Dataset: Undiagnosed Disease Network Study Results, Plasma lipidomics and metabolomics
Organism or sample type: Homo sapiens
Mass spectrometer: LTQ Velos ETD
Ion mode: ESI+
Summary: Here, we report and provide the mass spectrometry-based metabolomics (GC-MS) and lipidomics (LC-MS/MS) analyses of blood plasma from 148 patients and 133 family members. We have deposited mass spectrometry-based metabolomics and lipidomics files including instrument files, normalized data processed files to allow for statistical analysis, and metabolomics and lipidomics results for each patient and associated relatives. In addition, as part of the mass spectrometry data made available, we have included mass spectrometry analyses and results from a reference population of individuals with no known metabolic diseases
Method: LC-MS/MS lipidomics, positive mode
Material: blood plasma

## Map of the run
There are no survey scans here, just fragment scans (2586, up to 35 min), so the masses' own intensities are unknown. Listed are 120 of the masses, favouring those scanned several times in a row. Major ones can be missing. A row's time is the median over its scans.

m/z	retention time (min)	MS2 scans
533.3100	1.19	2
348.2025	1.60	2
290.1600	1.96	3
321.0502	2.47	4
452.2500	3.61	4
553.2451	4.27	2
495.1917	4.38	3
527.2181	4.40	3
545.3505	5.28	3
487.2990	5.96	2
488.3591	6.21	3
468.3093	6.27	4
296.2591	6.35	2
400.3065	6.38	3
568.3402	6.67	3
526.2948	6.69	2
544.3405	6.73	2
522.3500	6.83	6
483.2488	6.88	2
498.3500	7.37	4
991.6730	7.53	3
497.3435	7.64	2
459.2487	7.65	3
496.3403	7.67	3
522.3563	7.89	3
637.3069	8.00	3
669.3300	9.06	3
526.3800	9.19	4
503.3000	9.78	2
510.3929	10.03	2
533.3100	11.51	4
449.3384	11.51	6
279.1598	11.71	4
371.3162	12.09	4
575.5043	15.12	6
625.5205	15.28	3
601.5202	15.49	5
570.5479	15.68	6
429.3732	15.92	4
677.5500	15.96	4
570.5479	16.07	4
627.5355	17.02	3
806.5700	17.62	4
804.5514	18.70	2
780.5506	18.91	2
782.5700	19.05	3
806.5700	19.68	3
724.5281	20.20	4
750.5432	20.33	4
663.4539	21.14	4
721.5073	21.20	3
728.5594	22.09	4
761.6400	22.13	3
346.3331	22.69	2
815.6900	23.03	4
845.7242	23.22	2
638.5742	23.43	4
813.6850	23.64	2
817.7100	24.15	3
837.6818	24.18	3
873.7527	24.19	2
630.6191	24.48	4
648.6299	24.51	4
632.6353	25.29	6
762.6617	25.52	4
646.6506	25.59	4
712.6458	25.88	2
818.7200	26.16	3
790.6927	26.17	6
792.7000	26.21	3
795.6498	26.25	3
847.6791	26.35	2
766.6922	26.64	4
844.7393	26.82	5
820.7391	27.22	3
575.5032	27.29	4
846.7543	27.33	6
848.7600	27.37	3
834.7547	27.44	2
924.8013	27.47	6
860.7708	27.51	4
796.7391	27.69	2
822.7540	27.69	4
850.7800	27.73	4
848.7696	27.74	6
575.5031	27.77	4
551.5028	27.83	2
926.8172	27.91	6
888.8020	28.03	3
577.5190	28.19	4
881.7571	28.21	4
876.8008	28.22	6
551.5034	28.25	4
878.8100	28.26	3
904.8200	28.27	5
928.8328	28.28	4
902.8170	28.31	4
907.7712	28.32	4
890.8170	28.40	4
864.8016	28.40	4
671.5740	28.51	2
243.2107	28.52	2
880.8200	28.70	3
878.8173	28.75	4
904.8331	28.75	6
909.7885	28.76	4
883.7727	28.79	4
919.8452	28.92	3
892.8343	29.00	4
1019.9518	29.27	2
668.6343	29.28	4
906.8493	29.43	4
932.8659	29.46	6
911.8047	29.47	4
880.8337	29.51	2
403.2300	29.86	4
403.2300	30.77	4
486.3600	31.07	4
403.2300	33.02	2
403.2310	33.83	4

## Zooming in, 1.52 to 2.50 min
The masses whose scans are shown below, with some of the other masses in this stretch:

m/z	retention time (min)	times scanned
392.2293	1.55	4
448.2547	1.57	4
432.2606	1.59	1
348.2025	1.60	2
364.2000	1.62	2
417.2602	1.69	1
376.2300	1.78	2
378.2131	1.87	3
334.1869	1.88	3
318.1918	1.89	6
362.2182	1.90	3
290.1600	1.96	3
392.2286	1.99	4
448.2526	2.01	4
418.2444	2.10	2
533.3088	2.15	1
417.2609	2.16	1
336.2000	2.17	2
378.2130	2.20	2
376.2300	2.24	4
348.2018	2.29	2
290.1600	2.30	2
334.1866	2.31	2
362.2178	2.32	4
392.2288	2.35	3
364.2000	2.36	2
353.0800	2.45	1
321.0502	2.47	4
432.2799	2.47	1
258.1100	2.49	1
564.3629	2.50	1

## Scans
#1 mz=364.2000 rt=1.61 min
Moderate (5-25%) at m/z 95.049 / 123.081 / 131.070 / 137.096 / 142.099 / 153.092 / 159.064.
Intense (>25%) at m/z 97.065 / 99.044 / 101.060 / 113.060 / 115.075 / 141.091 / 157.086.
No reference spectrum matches. No formula scored well. Low-mass fragments fit 153.092 C9H13O2+, 131.070 C6H11O3+, 123.081 C8H11O+.

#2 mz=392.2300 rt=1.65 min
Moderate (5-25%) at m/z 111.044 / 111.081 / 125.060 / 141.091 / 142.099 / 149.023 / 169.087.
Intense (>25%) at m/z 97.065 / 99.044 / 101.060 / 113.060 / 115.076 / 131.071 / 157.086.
Ion formula probably C18H34NO8+.
Peak formulas, by exact mass: 169.087 C9H13O3+; 157.086 C8H13O3+; 149.023 C8H5O3+; 141.091 C8H13O2+; 131.071 C6H11O3+; 125.060 C7H9O2+; 115.076 C6H11O2+; 113.060 C6H9O2+; 111.081 C7H11O+; 111.044 C6H7O2+; 101.060 C5H9O2+; 99.044 C5H7O2+; 97.065 C6H9O+

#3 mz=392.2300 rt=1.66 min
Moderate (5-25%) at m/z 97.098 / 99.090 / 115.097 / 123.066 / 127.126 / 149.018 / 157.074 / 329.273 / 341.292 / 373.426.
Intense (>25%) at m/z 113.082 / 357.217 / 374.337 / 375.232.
Ion formula probably C19H30N5O4+. A better scan would help confirm this.

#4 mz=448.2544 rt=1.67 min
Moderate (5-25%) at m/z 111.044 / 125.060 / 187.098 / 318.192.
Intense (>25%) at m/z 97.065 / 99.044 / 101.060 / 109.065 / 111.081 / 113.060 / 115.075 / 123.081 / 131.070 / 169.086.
Ion formula probably C21H38NO9+.
Peak formulas, by exact mass: 318.192 C15H28NO6+; 187.098 C9H15O4+; 169.086 C9H13O3+; 131.070 C6H11O3+; 125.060 C7H9O2+; 123.081 C8H11O+; 115.075 C6H11O2+; 113.060 C6H9O2+; 111.081 C7H11O+; 111.044 C6H7O2+; 109.065 C7H9O+; 101.060 C5H9O2+; 99.044 C5H7O2+; 97.065 C6H9O+

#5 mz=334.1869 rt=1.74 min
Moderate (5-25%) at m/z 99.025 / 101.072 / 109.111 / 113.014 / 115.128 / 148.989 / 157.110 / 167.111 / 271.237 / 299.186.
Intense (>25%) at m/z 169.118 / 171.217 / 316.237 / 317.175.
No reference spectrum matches. No formula scored well. Low-mass fragments fit 101.072 C4H9N2O+.

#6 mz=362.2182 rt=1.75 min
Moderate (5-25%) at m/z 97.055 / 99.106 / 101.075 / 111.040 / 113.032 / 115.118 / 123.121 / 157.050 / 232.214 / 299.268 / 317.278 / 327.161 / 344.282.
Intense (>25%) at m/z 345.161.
The ion is C17H32NO7+. A better scan would help confirm this. Some main peaks are unassigned, so the spectrum may be mixed.

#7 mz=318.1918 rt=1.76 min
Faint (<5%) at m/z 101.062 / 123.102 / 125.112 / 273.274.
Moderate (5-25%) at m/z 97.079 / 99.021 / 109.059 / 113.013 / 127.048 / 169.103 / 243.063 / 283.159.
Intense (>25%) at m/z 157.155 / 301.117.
The ion is C15H28NO6+. A better scan would help confirm this. Some main peaks are unassigned, so the spectrum may be mixed.

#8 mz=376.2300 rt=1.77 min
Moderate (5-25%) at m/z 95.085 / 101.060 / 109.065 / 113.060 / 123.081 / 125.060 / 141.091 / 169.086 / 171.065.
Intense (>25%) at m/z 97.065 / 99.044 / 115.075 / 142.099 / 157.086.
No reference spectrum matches. Candidate ion formulas, none certain: C16H35NNaO7+, score 0.75. Top candidate: [M+Na]+ of C16H35NO7. Assuming C16H35NNaO7+: fragment formulas: 171.065 C8H11O4+, 169.086 C9H13O3+, 157.086 C8H13O3+, 141.091 C8H13O2+, 125.060 C7H9O2+, 123.081 C8H11O+, 115.075 C6H11O2+, 113.060 C6H9O2+, 109.065 C7H9O+, 101.060 C5H9O2+, 99.044 C5H7O2+, 97.065 C6H9O+, 95.085 C7H11+.

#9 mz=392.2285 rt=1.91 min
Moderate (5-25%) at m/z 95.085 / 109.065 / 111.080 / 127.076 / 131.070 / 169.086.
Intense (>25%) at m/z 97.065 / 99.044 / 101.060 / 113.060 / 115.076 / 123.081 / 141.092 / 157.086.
Ion formula probably C18H34NO8+.
Peak formulas, by exact mass: 169.086 C9H13O3+; 157.086 C8H13O3+; 141.092 C8H13O2+; 131.070 C6H11O3+; 127.076 C7H11O2+; 123.081 C8H11O+; 115.076 C6H11O2+; 113.060 C6H9O2+; 111.080 C7H11O+; 109.065 C7H9O+; 101.060 C5H9O2+; 99.044 C5H7O2+; 97.065 C6H9O+; 95.085 C7H11+

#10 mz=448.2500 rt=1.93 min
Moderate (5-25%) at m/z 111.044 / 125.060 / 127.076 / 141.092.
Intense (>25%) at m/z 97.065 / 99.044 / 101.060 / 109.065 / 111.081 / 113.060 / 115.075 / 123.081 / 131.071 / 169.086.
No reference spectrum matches. Candidate ion formulas, none certain: C28H34NO4+, score 0.33. Low-mass fragments fit 141.092 C8H13O2+, 131.071 C6H11O3+, 127.076 C7H11O2+, 111.081 C7H11O+, 109.065 C7H9O+.

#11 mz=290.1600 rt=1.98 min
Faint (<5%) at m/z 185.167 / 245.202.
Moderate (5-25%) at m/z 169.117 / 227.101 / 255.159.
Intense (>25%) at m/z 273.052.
The ion is C13H24NO6+. A better scan would help confirm this. Some main peaks are unassigned, so the spectrum may be mixed.

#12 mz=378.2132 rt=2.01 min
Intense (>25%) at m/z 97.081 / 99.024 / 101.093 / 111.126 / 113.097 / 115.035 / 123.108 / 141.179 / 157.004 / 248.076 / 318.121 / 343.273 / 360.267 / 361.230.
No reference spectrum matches. No formula scored well. Low-mass fragments fit 113.097 C7H13O+.

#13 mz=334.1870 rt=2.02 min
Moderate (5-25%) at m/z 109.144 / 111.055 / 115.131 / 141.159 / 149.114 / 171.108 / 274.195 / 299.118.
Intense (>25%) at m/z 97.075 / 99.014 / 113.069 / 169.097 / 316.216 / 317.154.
Ion formula probably C15H28NO7+. A better scan would help confirm this. Some main peaks are unassigned, so the spectrum may be mixed.

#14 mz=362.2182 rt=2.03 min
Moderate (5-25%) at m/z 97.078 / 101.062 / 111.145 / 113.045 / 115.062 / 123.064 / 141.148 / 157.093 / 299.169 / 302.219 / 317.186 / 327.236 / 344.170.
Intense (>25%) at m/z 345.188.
The ion is C17H32NO7+. A better scan would help confirm this.

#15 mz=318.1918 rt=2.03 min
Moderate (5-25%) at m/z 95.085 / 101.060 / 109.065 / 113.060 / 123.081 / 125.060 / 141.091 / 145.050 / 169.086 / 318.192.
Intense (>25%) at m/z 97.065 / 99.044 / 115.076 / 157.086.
C15H28NO6+; most likely C15H24O6 as [M+NH4]+. No structure assigned.
Peak formulas, by exact mass: 318.192 C15H28NO6+ precursor; 169.086 C9H13O3+; 157.086 C8H13O3+; 145.050 C6H9O4+; 141.091 C8H13O2+; 125.060 C7H9O2+; 123.081 C8H11O+; 115.076 C6H11O2+; 113.060 C6H9O2+; 109.065 C7H9O+; 101.060 C5H9O2+; 99.044 C5H7O2+; 97.065 C6H9O+; 95.085 C7H11+
Ranked candidates for C15H24O6 [M+NH4]+: CC=COC1C(C2COC(C)(C)O2)OC2OC(C)(C)OC21 11%; something else 89%

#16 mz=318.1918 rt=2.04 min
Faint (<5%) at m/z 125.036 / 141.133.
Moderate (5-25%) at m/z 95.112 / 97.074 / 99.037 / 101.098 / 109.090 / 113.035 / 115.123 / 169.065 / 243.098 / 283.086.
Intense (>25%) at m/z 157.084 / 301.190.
The ion is C15H28NO6+. A better scan would help confirm this.
Peak formulas, by exact mass: 169.065 C12H9O+

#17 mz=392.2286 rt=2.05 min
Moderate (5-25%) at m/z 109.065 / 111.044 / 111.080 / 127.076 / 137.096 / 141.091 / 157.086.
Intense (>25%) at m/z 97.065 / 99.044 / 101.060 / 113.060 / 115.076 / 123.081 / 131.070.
Ion formula probably C18H34NO8+.
Peak formulas, by exact mass: 157.086 C8H13O3+; 141.091 C8H13O2+; 137.096 C9H13O+; 131.070 C6H11O3+; 127.076 C7H11O2+; 123.081 C8H11O+; 115.076 C6H11O2+; 113.060 C6H9O2+; 111.080 C7H11O+; 111.044 C6H7O2+; 109.065 C7H9O+; 101.060 C5H9O2+; 99.044 C5H7O2+; 97.065 C6H9O+

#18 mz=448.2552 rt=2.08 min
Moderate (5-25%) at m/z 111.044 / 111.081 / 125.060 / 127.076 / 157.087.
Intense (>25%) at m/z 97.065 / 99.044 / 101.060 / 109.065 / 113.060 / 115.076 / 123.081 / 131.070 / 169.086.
Ion formula probably C21H38NO9+.
Peak formulas, by exact mass: 169.086 C9H13O3+; 157.087 C8H13O3+; 131.070 C6H11O3+; 127.076 C7H11O2+; 125.060 C7H9O2+; 123.081 C8H11O+; 115.076 C6H11O2+; 113.060 C6H9O2+; 111.081 C7H11O+; 111.044 C6H7O2+; 109.065 C7H9O+; 101.060 C5H9O2+; 99.044 C5H7O2+; 97.065 C6H9O+

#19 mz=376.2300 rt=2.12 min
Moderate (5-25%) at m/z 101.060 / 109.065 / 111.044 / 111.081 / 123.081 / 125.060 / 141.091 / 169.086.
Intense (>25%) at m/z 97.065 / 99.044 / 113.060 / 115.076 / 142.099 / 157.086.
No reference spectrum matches. Candidate ion formulas, none certain: C16H35NNaO7+, score 0.72. Top candidate: [M+Na]+ of C16H35NO7. Assuming C16H35NNaO7+: fragment formulas: 169.086 C9H13O3+, 157.086 C8H13O3+, 141.091 C8H13O2+, 125.060 C7H9O2+, 123.081 C8H11O+, 115.076 C6H11O2+, 113.060 C6H9O2+, 111.081 C7H11O+, 111.044 C6H7O2+, 109.065 C7H9O+, 101.060 C5H9O2+, 99.044 C5H7O2+, 97.065 C6H9O+.

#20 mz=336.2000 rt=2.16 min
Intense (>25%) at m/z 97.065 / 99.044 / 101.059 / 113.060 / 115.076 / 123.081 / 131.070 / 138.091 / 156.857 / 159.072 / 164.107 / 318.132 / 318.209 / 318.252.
Ion formula probably C15H30NO7+. Another ion of the same compound would help confirm this.
Peak formulas, by exact mass: 164.107 C10H14NO+; 138.091 C8H12NO+; 131.070 C6H11O3+; 123.081 C8H11O+; 115.076 C6H11O2+; 113.060 C6H9O2+; 101.059 C5H9O2+; 99.044 C5H7O2+; 97.065 C6H9O+

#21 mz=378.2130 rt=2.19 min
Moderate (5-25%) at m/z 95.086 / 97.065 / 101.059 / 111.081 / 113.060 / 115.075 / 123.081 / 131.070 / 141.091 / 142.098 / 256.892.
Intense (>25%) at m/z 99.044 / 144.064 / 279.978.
Ion formula probably C17H32NO8+. The call may need more than this one scan.
Peak formulas, by exact mass: 141.091 C8H13O2+; 131.070 C6H11O3+; 123.081 C8H11O+; 115.075 C6H11O2+; 113.060 C6H9O2+; 111.081 C7H11O+; 101.059 C5H9O2+; 99.044 C5H7O2+; 97.065 C6H9O+; 95.086 C7H11+

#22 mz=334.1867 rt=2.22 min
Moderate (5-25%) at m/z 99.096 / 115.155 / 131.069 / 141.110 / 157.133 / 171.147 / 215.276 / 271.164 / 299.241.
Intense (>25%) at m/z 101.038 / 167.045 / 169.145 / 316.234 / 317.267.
The ion is C15H28NO7+. A better scan would help confirm this. Some main peaks are unassigned, so the spectrum may be mixed.

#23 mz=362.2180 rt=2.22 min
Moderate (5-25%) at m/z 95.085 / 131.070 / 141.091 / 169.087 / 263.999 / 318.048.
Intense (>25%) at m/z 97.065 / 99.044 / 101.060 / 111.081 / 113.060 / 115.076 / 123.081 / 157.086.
C17H32NO7+; most likely C17H28O7 as [M+NH4]+. No structure assigned.
Peak formulas, by exact mass: 169.087 C9H13O3+; 157.086 C8H13O3+; 141.091 C8H13O2+; 131.070 C6H11O3+; 123.081 C8H11O+; 115.076 C6H11O2+; 113.060 C6H9O2+; 111.081 C7H11O+; 101.060 C5H9O2+; 99.044 C5H7O2+; 97.065 C6H9O+; 95.085 C7H11+

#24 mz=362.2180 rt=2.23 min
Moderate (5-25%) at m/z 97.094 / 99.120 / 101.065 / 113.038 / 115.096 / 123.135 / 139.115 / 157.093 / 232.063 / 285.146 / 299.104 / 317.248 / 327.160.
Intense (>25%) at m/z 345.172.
The ion is C17H32NO7+. A better scan would help confirm this. Some main peaks are unassigned, so the spectrum may be mixed.

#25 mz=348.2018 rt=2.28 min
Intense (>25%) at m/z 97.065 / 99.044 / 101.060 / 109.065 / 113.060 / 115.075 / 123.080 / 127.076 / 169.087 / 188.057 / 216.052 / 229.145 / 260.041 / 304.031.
C16H30NO7+; most likely C16H26O7 as [M+NH4]+. No structure assigned. A better scan would help confirm this.
Peak formulas, by exact mass: 229.145 C12H21O4+; 169.087 C9H13O3+; 127.076 C7H11O2+; 123.080 C8H11O+; 115.075 C6H11O2+; 113.060 C6H9O2+; 109.065 C7H9O+; 101.060 C5H9O2+; 99.044 C5H7O2+; 97.065 C6H9O+

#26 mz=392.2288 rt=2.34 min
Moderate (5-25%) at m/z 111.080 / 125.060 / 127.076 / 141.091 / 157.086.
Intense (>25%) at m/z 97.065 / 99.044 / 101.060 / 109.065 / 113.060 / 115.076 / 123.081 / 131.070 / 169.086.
Ion formula probably C18H34NO8+.
Peak formulas, by exact mass: 169.086 C9H13O3+; 157.086 C8H13O3+; 141.091 C8H13O2+; 131.070 C6H11O3+; 127.076 C7H11O2+; 125.060 C7H9O2+; 123.081 C8H11O+; 115.076 C6H11O2+; 113.060 C6H9O2+; 111.080 C7H11O+; 109.065 C7H9O+; 101.060 C5H9O2+; 99.044 C5H7O2+; 97.065 C6H9O+

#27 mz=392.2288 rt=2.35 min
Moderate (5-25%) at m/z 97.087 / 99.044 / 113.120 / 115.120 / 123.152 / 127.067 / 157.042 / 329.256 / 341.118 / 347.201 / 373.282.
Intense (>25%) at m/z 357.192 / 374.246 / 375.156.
Ion formula probably C18H34NO8+. A better scan would help confirm this. Some main peaks are unassigned, so the spectrum may be mixed.

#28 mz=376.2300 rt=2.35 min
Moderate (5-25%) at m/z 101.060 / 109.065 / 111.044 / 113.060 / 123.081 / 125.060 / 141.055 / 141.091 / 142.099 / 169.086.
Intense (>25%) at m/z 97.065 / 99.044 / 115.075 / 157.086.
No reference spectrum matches. No formula scored well. Low-mass fragments fit 157.086 C8H13O3+, 141.091 C8H13O2+, 141.055 C7H9O3+, 125.060 C7H9O2+, 113.060 C6H9O2+.

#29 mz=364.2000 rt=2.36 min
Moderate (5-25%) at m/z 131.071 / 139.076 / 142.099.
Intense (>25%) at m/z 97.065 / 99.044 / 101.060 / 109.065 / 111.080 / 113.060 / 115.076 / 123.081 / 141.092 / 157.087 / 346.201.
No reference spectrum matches. No formula scored well. Low-mass fragments fit 157.087 C8H13O3+, 141.092 C8H13O2+, 139.076 C8H11O2+, 131.071 C6H11O3+, 123.081 C8H11O+, 115.076 C6H11O2+.

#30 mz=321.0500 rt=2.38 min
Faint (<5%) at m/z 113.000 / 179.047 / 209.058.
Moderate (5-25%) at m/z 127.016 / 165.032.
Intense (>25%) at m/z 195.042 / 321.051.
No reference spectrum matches. Candidate ion formulas, none certain: C8H19O9P2+, score 0.84. Top candidate: [M+H]+ of C8H18O9P2. Assuming C8H19O9P2+: assigned ions: 195.042 C6H12O5P+, 165.032 C5H10O4P+, 127.016 C2H8O4P+.

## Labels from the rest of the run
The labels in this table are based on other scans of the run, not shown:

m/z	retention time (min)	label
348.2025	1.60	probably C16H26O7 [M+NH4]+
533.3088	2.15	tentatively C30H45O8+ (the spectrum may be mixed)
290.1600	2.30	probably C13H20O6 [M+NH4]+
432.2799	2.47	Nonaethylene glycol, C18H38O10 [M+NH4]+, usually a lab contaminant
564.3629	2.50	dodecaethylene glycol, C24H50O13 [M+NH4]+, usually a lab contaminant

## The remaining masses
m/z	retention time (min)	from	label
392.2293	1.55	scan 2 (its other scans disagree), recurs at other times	tentatively C18H34NO8+ (perhaps background, or a peak's tail)
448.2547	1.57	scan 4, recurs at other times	tentatively C21H38NO9+ (perhaps background, or a peak's tail)
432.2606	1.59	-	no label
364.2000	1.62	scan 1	no label
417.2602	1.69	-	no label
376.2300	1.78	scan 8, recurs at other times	no label (perhaps background, or a peak's tail)
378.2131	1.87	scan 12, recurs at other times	no label (perhaps background, or a peak's tail)
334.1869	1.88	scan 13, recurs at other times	tentatively C15H28NO7+ (the spectrum may be mixed) (perhaps background, or a peak's tail)
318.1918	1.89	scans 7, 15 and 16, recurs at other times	probably C15H24O6 [M+NH4]+ (perhaps background, or a peak's tail)
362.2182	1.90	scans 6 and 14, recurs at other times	probably C17H32NO7+ (the spectrum may be mixed) (perhaps background, or a peak's tail)
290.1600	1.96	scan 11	probably C13H24NO6+ (the spectrum may be mixed)
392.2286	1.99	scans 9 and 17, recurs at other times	tentatively C18H34NO8+ (perhaps background, or a peak's tail)
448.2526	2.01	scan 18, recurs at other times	tentatively C21H38NO9+ (perhaps background, or a peak's tail)
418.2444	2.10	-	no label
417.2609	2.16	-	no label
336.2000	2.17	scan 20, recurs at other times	tentatively C15H30NO7+ (perhaps background, or a peak's tail)
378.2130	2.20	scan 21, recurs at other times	tentatively C17H32NO8+ (perhaps background, or a peak's tail)
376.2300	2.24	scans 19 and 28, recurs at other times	no label (perhaps background, or a peak's tail)
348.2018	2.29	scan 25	probably C16H26O7 [M+NH4]+
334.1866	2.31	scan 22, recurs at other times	probably C15H28NO7+ (the spectrum may be mixed) (perhaps background, or a peak's tail)
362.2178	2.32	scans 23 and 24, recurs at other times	probably C17H28O7 [M+NH4]+ (perhaps background, or a peak's tail)
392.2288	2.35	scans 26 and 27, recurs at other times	tentatively C18H34NO8+ (perhaps background, or a peak's tail)
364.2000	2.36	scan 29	no label
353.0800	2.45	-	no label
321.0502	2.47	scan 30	no label
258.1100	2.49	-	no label